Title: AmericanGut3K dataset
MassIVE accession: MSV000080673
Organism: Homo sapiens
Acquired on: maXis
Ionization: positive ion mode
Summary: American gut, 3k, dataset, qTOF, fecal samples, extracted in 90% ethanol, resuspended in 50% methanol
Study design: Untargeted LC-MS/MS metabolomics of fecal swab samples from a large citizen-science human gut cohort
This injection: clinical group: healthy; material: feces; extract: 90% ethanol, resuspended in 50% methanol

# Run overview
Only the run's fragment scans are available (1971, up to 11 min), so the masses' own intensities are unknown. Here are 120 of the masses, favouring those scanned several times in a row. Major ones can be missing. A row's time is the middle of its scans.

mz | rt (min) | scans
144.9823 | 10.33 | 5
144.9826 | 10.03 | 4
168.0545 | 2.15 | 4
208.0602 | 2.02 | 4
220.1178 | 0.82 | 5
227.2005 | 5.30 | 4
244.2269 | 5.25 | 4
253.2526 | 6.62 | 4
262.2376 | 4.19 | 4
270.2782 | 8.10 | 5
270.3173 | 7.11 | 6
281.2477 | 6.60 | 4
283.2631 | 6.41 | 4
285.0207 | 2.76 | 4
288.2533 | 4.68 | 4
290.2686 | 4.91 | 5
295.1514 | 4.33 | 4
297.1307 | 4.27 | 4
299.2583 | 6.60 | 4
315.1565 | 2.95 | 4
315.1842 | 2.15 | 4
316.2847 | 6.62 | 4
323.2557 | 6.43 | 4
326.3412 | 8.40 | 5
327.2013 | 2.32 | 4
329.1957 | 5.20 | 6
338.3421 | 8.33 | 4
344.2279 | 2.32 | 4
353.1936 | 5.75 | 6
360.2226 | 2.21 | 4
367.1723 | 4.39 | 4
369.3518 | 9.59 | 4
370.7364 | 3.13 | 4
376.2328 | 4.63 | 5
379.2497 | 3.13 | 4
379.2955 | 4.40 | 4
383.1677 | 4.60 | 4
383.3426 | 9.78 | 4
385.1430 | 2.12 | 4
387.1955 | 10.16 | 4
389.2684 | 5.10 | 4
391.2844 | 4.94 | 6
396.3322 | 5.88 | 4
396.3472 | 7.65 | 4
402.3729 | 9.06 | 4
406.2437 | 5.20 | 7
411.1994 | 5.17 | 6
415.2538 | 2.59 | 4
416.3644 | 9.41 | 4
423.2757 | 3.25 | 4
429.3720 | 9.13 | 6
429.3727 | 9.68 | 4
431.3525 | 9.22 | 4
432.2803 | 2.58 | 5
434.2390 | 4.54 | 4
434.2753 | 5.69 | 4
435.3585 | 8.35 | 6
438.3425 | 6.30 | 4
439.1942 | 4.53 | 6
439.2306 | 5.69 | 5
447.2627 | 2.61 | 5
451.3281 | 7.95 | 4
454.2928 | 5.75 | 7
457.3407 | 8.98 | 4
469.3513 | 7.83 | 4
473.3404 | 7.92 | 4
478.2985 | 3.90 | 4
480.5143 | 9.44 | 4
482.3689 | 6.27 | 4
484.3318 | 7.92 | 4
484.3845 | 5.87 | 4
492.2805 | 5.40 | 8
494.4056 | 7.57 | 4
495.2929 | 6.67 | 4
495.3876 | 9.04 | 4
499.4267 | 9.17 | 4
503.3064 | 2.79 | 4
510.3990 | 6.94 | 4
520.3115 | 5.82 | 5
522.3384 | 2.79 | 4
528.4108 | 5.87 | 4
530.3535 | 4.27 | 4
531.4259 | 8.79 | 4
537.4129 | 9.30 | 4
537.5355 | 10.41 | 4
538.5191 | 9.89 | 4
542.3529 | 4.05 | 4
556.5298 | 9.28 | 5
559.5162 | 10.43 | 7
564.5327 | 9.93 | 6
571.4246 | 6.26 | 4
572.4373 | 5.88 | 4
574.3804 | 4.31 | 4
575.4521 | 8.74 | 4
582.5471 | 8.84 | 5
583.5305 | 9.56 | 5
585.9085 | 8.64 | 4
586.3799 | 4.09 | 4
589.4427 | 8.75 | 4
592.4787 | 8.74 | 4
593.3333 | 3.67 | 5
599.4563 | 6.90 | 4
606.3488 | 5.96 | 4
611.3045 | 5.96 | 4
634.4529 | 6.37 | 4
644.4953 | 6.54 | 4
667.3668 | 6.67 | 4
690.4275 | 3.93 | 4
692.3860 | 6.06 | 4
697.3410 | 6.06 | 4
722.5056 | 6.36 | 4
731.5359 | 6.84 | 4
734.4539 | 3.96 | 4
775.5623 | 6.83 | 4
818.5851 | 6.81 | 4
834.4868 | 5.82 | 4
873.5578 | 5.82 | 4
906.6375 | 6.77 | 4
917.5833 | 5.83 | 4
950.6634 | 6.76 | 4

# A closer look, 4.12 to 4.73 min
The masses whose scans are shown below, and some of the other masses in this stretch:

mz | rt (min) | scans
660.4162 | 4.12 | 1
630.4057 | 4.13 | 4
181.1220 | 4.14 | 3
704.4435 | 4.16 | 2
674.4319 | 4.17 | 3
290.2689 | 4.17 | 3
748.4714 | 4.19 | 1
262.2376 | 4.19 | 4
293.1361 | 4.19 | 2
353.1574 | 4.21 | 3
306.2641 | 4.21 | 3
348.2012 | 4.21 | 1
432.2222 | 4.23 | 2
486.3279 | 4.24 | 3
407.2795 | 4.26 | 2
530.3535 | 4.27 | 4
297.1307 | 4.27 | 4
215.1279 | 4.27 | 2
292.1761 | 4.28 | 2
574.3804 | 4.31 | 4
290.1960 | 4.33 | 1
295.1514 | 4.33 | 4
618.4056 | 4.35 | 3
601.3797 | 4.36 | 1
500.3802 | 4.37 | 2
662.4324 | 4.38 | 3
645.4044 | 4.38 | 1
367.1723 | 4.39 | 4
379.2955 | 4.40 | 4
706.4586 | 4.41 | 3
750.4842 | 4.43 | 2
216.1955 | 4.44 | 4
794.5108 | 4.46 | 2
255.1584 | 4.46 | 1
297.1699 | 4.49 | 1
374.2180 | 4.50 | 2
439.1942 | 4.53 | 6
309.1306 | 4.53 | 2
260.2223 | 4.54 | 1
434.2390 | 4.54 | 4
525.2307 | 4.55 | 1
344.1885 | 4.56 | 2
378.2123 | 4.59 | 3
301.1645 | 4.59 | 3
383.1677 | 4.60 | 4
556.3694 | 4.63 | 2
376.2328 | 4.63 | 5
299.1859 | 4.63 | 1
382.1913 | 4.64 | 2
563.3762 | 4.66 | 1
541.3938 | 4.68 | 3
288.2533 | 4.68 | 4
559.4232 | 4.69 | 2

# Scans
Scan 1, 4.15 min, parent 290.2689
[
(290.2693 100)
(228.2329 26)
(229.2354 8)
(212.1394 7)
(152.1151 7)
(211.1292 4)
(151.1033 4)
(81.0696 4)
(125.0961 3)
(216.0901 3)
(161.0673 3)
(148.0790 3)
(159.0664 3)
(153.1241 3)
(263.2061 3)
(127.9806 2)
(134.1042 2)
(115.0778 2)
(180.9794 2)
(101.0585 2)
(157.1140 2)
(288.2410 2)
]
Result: Ion formula probably C16H36NO3+.

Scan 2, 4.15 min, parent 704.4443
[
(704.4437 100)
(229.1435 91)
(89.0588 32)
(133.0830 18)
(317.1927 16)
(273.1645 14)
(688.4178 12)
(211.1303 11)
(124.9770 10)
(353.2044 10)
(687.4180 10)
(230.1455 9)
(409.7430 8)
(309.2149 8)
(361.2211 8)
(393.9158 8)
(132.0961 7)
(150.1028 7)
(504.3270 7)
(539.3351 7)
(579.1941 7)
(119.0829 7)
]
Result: Ion C32H66NO15+, likely [M+NH4]+ of C32H62O15; structure open. A better scan would help confirm this. Confidence 0.86.
Possible structures for C32H62O15 [M+NH4]+ (probability):
  10% O=C(O)CCCCCCCCC(=O)OCCOCCOCCOCCOCCOCCOCCOCCOCCOCCOCCO (in silico)
  3% O=C(CCCCCCCCC(=O)OCCOCCOCCOCCOCCOCCO)OCCOCCOCCOCCOCCO (in silico)
  87% something else
Fragment ions:
  m/z 704.4437 C32H66NO15+ precursor
  m/z 687.4180 C32H63O15+ loss of NH3
  m/z 361.2211 C18H33O7+
  m/z 273.1645 C21H21+
  m/z 229.1435 C12H21O4+
  m/z 89.0588 C4H9O2+

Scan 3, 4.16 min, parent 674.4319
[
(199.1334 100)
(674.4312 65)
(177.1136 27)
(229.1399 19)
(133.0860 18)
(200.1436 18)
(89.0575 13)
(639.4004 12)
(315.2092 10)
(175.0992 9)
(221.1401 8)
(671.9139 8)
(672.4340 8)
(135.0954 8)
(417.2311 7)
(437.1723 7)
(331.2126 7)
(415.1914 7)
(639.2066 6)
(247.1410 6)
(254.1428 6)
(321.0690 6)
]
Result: Ion formula probably C31H64NO14+. A better scan would help confirm this. Confidence 0.77.
Fragment ions:
  m/z 674.4312 C31H64NO14+ precursor
  m/z 417.2311 C17H37O11+
  m/z 331.2126 C17H31O6+
  m/z 315.2092 C24H27+
  m/z 200.1436 C14H18N+
  m/z 199.1334 C11H19O3+

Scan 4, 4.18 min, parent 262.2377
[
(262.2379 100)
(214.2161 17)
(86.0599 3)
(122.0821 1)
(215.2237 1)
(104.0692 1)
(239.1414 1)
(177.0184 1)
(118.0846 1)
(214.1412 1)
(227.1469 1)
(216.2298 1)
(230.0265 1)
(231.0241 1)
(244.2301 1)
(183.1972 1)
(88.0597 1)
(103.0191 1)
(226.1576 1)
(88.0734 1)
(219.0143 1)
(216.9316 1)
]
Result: Ion formula probably C14H32NO3+. A better scan would help confirm this. Confidence 0.85.
Fragment ions:
  m/z 262.2379 C14H32NO3+ precursor
  m/z 214.2161 C13H28NO+ loss of CH4O2
  m/z 86.0599 C4H8NO+

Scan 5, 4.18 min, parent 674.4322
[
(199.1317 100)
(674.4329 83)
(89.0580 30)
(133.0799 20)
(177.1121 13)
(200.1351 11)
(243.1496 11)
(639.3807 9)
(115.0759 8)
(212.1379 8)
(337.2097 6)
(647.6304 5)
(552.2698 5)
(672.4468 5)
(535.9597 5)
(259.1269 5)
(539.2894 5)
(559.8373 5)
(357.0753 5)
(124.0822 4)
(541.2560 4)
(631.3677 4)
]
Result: Ion C31H64NO14+, likely [M+NH4]+ of C31H60O14; structure open. A better scan would help confirm this. Confidence 0.71.
Fragment ions:
  m/z 674.4329 C31H64NO14+ precursor
  m/z 199.1317 C11H19O3+
  m/z 115.0759 C6H11O2+

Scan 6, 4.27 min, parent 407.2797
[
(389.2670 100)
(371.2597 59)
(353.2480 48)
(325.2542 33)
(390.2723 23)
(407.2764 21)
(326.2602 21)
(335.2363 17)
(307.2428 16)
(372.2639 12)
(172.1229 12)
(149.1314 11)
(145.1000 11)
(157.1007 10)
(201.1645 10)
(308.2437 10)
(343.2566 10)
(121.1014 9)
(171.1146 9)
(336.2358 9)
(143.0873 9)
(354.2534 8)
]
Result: Composition C24H39O5+; not identified further. Confidence 1.00. Class: Steroids and steroid derivatives.
Fragment ions:
  m/z 407.2764 C24H39O5+ precursor
  m/z 389.2670 C24H37O4+ loss of H2O
  m/z 371.2597 C24H35O3+ loss of 2 H2O
  m/z 353.2480 C24H33O2+ loss of 3 H2O
  m/z 335.2363 C24H31O+
  m/z 326.2602 C23H34O+•
  m/z 307.2428 C23H31+
  m/z 201.1645 C15H21+
  m/z 157.1007 C12H13+
  m/z 149.1314 C11H17+
  m/z 145.1000 C11H13+
  m/z 121.1014 C9H13+

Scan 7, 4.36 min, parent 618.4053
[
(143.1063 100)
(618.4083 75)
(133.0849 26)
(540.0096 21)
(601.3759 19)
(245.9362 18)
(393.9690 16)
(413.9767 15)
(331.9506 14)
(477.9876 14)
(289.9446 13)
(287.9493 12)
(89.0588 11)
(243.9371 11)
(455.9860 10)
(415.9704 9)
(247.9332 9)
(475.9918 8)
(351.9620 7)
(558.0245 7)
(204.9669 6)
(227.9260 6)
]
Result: Ion C28H60NO13+, likely [M+NH4]+ of C28H56O13; structure open. Confidence 0.97.
Possible structures for C28H56O13 [M+NH4]+ (probability):
  28% CCCCCC(=O)OCCOCCOCCOCCOCCOCCOCCOCCOCCOCCOCCO
  13% CCC(C)(C)C(=O)OCCOCCOCCOCCOCCOCCOCCOCCOCCOCCOCCO
  59% something else
Fragment ions:
  m/z 618.4083 C28H60NO13+ precursor
  m/z 601.3759 C28H57O13+ loss of NH3
  m/z 143.1063 C8H15O2+
  m/z 89.0588 C4H9O2+

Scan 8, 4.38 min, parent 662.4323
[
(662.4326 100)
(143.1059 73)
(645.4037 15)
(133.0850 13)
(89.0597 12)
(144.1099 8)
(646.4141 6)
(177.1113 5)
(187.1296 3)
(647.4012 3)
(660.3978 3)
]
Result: [M+NH4]+ of C30H60O14, probably CCCCCC(=O)OCCOCCOCCOCCOCCOCCOCCOCCOCCOCCOCCOCCO. Confidence 0.70. Class: Fatty Acyls.
Possible structures for C30H60O14 [M+NH4]+ (probability):
  70% CCCCCC(=O)OCCOCCOCCOCCOCCOCCOCCOCCOCCOCCOCCOCCO
  30% something else
Fragment ions:
  m/z 662.4326 C30H64NO14+ precursor
  m/z 645.4037 C30H61O14+ loss of NH3
  m/z 143.1059 C8H15O2+ (piece *CCOC(=O)CCCCC)
  m/z 89.0597 C4H9O2+ (piece *CCOCCO)

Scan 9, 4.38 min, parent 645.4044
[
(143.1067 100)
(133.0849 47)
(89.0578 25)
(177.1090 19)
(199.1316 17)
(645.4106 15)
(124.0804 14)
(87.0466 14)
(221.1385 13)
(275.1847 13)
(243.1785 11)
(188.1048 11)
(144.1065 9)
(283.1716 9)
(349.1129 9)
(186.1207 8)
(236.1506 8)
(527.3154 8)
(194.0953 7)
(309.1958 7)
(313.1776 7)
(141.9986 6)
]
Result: Appears at about the same time as scan 8, and together they fit one molecule, C30H60O14, as [M+NH4]+ there and [M+H]+ here. That would make the ion C30H61O14+.
Fragment ions:
  m/z 645.4106 C30H61O14+ precursor
  m/z 349.1129 C14H21O10+
  m/z 313.1776 C20H25O3+
  m/z 275.1847 C14H27O5+
  m/z 221.1385 C10H21O5+
  m/z 199.1316 C11H19O3+
  m/z 143.1067 C8H15O2+

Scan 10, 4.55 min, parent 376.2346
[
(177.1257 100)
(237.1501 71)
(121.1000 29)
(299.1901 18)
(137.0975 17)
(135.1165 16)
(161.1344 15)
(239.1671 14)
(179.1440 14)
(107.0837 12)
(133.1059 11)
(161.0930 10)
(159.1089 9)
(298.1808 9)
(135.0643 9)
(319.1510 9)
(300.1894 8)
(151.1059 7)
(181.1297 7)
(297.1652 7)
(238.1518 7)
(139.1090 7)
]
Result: Ion formula probably C18H34NO7+. A better scan would help confirm this.

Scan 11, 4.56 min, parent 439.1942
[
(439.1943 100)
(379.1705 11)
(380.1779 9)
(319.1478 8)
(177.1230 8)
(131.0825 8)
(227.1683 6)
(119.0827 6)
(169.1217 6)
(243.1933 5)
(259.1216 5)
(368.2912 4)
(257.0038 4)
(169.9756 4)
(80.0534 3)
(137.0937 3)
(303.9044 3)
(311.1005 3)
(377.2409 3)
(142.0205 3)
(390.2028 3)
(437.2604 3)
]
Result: Ion formula probably C20H32NaO9+.

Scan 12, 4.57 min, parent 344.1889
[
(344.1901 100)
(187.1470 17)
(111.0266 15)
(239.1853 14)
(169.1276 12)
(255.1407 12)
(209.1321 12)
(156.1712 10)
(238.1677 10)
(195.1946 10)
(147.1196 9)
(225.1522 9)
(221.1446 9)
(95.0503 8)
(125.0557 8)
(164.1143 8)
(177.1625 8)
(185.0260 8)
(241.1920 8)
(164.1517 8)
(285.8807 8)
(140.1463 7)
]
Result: Ion formula probably C17H30NO4S+. This spectrum alone may not be enough to confirm it.

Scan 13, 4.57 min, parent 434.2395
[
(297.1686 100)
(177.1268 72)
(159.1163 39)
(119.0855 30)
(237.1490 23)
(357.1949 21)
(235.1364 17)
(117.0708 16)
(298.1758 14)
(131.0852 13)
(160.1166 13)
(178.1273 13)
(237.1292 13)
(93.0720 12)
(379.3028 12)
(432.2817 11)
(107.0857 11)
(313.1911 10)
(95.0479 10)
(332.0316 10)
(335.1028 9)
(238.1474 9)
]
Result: Ion formula probably C20H36NO9+. A better scan would help confirm this. Confidence 0.82.
Fragment ions:
  m/z 298.1758 C16H26O5+•
  m/z 297.1686 C16H25O5+
  m/z 237.1490 C14H21O3+
  m/z 235.1364 C17H17N+•
  m/z 177.1268 C12H17O+
  m/z 159.1163 C12H15+
  m/z 131.0852 C10H11+
  m/z 119.0855 C9H11+
  m/z 107.0857 C8H11+

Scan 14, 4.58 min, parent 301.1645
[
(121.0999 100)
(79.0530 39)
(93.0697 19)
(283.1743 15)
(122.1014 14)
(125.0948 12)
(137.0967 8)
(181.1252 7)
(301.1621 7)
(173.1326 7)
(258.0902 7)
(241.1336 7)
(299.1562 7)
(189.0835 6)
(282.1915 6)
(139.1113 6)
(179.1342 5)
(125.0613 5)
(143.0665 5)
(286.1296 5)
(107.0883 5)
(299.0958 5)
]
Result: Ion C15H25O6+, likely [M+H]+ of C15H24O6; structure open. Confidence 0.74.
Fragment ions:
  m/z 173.1326 C13H17+
  m/z 139.1113 C9H15O+
  m/z 137.0967 C9H13O+
  m/z 125.0948 C8H13O+
  m/z 121.0999 C9H13+
  m/z 93.0697 C7H9+

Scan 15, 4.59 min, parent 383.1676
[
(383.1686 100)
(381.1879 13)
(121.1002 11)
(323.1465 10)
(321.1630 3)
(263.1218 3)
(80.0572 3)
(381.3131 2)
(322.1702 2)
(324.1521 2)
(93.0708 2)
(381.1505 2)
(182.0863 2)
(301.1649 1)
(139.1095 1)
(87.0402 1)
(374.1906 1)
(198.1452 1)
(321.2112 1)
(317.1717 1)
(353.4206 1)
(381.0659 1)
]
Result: Ion formula probably C17H28NaO8+. A better scan would help confirm this.

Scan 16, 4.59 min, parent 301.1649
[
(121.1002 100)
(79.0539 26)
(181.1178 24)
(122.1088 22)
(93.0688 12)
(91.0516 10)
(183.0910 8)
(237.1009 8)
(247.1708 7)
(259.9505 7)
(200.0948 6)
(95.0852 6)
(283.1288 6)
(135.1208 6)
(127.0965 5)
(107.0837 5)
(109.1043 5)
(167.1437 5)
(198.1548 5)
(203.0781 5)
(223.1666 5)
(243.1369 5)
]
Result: Ion formula probably C15H25O6+. Confidence 0.60.
Fragment ions:
  m/z 167.1437 C11H19O+
  m/z 121.1002 C9H13+
  m/z 95.0852 C7H11+
  m/z 93.0688 C7H9+
  m/z 79.0539 C6H7+

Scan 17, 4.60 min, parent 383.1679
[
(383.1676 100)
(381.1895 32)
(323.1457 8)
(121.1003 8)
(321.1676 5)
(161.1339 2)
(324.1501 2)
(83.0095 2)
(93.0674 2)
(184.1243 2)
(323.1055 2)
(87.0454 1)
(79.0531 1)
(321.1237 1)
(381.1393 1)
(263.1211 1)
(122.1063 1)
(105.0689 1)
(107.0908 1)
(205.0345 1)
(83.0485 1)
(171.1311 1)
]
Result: Ion C17H28NaO8+, likely [M+Na]+ of C17H28O8; structure open.

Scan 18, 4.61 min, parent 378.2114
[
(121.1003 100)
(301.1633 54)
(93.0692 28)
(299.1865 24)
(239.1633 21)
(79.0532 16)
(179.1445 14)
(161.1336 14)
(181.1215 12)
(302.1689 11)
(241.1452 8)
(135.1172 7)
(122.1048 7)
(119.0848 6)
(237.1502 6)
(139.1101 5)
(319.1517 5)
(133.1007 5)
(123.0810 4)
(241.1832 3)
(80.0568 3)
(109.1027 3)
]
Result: Elutes with scan 17, and together they fit one molecule, C17H28O8, as [M+Na]+ there and [M+NH4]+ here. That would make the ion C17H32NO8+.
Possible structures for C17H28O8 [M+NH4]+ (probability):
  14% [5-acetyloxy-3,3-bis(2-acetyloxyethyl)pentyl] acetate, CC(=O)OCCC(CCOC(C)=O)(CCOC(C)=O)CCOC(C)=O
  11% 4,6,8-triacetyloxynonan-2-yl acetate, CC(=O)OC(C)CC(CC(CC(C)OC(C)=O)OC(C)=O)OC(C)=O
  6% [(2R,3R,4R,5S)-3,4,5-triacetyloxynonan-2-yl] acetate, CCCCC(OC(C)=O)C(OC(C)=O)C(OC(C)=O)C(C)OC(C)=O
  3% CC(=O)OCC(CCCCCC(COC(C)=O)OC(C)=O)OC(C)=O (in silico)
  66% something else
Fragment ions:
  m/z 301.1633 C15H25O6+ loss of C2H7NO2
  m/z 299.1865 C16H27O5+ loss of CH5NO3
  m/z 239.1633 C14H23O3+
  m/z 181.1215 C11H17O2+
  m/z 135.1172 C10H15+
  m/z 123.0810 C8H11O+
  m/z 121.1003 C9H13+
  m/z 119.0848 C9H11+
  m/z 93.0692 C7H9+
  m/z 79.0532 C6H7+

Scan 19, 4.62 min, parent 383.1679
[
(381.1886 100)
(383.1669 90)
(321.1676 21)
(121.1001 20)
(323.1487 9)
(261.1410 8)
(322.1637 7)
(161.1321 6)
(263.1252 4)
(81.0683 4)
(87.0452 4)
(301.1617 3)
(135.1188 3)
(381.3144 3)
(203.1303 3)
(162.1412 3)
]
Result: Ion C17H28NaO8+, likely [M+Na]+ of C17H28O8; structure open.

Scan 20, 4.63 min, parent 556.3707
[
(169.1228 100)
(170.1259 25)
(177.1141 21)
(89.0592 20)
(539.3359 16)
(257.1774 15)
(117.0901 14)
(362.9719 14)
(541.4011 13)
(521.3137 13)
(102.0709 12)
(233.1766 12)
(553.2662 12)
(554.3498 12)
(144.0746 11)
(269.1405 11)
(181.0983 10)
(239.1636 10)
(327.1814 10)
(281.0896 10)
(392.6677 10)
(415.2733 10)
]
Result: Low-mass fragments fit 169.1228 C10H17O2+, 89.0592 C4H9O2+.

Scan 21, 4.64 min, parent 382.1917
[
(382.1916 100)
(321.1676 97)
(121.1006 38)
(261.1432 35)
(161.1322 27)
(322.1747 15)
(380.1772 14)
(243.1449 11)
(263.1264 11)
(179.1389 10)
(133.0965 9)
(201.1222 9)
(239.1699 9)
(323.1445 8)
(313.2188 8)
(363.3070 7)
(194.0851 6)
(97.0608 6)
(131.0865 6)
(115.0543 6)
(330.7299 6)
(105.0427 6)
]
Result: Low-mass fragments fit 161.1322 C12H17+, 121.1006 C9H13+, 115.0543 C9H7+.

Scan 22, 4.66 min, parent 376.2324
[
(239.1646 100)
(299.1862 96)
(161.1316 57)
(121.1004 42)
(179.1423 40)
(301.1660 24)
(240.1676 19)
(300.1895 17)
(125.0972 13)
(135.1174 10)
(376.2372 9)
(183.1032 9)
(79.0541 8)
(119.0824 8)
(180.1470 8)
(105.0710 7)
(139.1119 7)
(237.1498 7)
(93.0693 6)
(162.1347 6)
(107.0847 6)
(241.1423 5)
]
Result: Ion C18H34NO7+, likely [M+NH4]+ of C18H30O7; structure open. Confidence 0.98.
Fragment ions:
  m/z 299.1862 C16H27O5+ loss of C2H7NO2
  m/z 241.1423 C13H21O4+
  m/z 239.1646 C14H23O3+
  m/z 179.1423 C12H19O+
  m/z 161.1316 C12H17+
  m/z 139.1119 C9H15O+
  m/z 135.1174 C10H15+
  m/z 121.1004 C9H13+
  m/z 107.0847 C8H11+
  m/z 93.0693 C7H9+
  m/z 79.0541 C6H7+

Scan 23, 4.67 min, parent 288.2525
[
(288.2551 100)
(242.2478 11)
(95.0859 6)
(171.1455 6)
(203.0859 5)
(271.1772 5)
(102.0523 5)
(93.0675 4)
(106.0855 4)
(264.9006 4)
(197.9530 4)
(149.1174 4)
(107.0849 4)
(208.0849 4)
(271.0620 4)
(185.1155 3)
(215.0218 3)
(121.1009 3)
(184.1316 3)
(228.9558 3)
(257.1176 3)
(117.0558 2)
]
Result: Neutral losses: CH2O2 to 242.2478. Low-mass fragments fit 149.1174 C7H17O3+, 106.0855 C4H12NO2+.

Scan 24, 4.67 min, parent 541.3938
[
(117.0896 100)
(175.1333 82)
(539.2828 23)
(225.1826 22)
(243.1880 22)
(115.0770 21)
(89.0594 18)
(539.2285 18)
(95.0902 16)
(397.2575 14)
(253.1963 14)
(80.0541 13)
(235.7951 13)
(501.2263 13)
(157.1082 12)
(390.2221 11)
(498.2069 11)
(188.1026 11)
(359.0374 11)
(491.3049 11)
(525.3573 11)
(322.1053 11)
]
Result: Composition C27H57O10+; not identified further. Some main peaks are unassigned, so the spectrum may be mixed.

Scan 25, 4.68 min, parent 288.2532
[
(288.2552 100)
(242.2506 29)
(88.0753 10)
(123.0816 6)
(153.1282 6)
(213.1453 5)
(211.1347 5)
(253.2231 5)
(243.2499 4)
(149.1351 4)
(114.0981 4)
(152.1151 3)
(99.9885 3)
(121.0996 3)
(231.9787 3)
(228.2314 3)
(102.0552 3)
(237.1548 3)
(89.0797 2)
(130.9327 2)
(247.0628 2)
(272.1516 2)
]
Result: Low-mass fragments fit 102.0552 C4H8NO2+, 88.0753 C4H10NO+.

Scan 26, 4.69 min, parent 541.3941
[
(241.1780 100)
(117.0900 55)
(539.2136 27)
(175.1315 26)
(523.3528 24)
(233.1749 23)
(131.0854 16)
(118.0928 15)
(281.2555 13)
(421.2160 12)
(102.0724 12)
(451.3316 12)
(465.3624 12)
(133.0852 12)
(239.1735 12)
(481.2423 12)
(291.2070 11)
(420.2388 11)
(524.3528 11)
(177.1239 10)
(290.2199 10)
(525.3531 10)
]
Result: Ion formula probably C27H57O10+. Confidence 0.63. Class: Organooxygen compounds.
Possible structures for C27H56O10 [M+H]+ (probability):
  34% PPG (9), CC(O)COC(C)COC(C)COC(C)COC(C)COC(C)COC(C)COC(C)COC(C)CO
  66% something else
Fragment ions:
  m/z 241.1780 C14H25O3+
  m/z 233.1749 C12H25O4+
  m/z 175.1315 C9H19O3+
  m/z 131.0854 C10H11+
  m/z 117.0900 C6H13O2+

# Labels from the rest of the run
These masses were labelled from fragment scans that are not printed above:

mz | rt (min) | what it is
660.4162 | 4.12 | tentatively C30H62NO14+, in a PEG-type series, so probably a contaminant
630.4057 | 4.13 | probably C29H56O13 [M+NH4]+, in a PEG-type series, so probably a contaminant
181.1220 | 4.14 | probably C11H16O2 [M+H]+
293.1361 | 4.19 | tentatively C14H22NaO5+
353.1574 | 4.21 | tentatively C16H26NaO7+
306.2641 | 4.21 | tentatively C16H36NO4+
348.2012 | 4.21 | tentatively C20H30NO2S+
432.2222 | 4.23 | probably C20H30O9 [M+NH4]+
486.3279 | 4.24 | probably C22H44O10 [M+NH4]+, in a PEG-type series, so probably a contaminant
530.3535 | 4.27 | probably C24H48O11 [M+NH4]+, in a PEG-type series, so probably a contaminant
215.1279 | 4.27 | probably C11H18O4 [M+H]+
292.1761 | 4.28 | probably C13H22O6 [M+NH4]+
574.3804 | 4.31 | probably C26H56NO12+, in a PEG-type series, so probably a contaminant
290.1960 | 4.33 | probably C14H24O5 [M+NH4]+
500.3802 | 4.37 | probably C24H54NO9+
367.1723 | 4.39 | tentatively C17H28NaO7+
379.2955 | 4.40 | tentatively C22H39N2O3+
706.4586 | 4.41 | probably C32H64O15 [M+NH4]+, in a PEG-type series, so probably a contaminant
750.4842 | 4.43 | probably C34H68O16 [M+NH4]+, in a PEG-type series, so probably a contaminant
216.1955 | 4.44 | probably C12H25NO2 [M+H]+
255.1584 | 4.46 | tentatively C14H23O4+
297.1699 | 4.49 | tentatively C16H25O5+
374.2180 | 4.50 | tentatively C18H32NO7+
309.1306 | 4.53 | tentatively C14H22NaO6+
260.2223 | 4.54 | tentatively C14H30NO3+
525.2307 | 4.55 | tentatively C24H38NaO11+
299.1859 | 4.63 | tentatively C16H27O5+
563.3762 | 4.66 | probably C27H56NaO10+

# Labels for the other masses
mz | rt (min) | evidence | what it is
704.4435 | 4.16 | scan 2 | probably C32H62O15 [M+NH4]+, in a PEG-type series, so probably a contaminant
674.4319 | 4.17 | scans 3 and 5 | probably C31H60O14 [M+NH4]+, in a PEG-type series, so probably a contaminant
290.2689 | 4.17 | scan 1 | tentatively C16H36NO3+
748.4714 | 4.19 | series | probably an ethoxylated polymer, one of a series with steps of C2H4O
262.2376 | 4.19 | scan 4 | tentatively C14H32NO3+
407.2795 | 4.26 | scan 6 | C24H39O5+
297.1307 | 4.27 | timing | probably [M+Na]+ of the molecule that gives 292.1761 (C13H22O6)
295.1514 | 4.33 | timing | probably [M+Na]+ of the molecule that gives 290.1960 (C14H24O5)
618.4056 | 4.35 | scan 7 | probably C28H56O13 [M+NH4]+, in a PEG-type series, so probably a contaminant
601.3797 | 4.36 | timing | probably [M+H]+ of the molecule that gives 618.4056 (C28H56O13), in a PEG-type series, so probably a contaminant
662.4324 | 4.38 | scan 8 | likely CCCCCC(=O)OCCOCCOCCOCCOCCOCCOCCOCCOCCOCCOCCOCCO, C30H60O14 [M+NH4]+, usually a lab contaminant
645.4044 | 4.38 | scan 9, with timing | probably [M+H]+ of the molecule that gives 662.4324 (C30H60O14), usually a lab contaminant
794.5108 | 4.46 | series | probably an ethoxylated polymer, one of a series with steps of C2H4O
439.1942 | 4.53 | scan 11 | tentatively C20H32NaO9+
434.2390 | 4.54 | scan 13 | tentatively C20H36NO9+
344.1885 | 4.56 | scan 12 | tentatively C17H30NO4S+
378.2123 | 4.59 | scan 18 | probably C17H28O8 [M+NH4]+
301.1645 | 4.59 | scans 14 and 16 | probably C15H24O6 [M+H]+
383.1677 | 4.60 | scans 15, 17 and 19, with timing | probably [M+Na]+ of the molecule that gives 378.2123 (C17H28O8)
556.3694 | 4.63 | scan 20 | unknown
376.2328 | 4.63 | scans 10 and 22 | probably C18H30O7 [M+NH4]+
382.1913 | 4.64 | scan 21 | unknown
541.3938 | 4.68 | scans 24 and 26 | probably C27H57O10+ (the spectrum may be mixed)
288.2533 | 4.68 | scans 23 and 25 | unknown
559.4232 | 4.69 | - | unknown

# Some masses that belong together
- At 4.28 min, 2 masses probably come from one molecule, C13H22O6: 292.1761 [M+NH4]+ and 297.1307 [M+Na]+.
- At 4.33 min, 2 masses probably come from one molecule, C14H24O5: 290.1960 [M+NH4]+ and 295.1514 [M+Na]+.
- At 4.35 min, 2 masses probably come from one molecule, C28H56O13, in a PEG-type series, so probably a contaminant: 618.4056 [M+NH4]+ and 601.3797 [M+H]+.
- At 4.38 min, 2 masses probably come from one molecule, likely CCCCCC(=O)OCCOCCOCCOCCOCCOCCOCCOCCOCCOCCOCCOCCO (C30H60O14), usually a lab contaminant: 662.4324 [M+NH4]+ and 645.4044 [M+H]+.
- At 4.59 min, 2 masses probably come from one molecule, C17H28O8: 378.2123 [M+NH4]+ and 383.1677 [M+Na]+.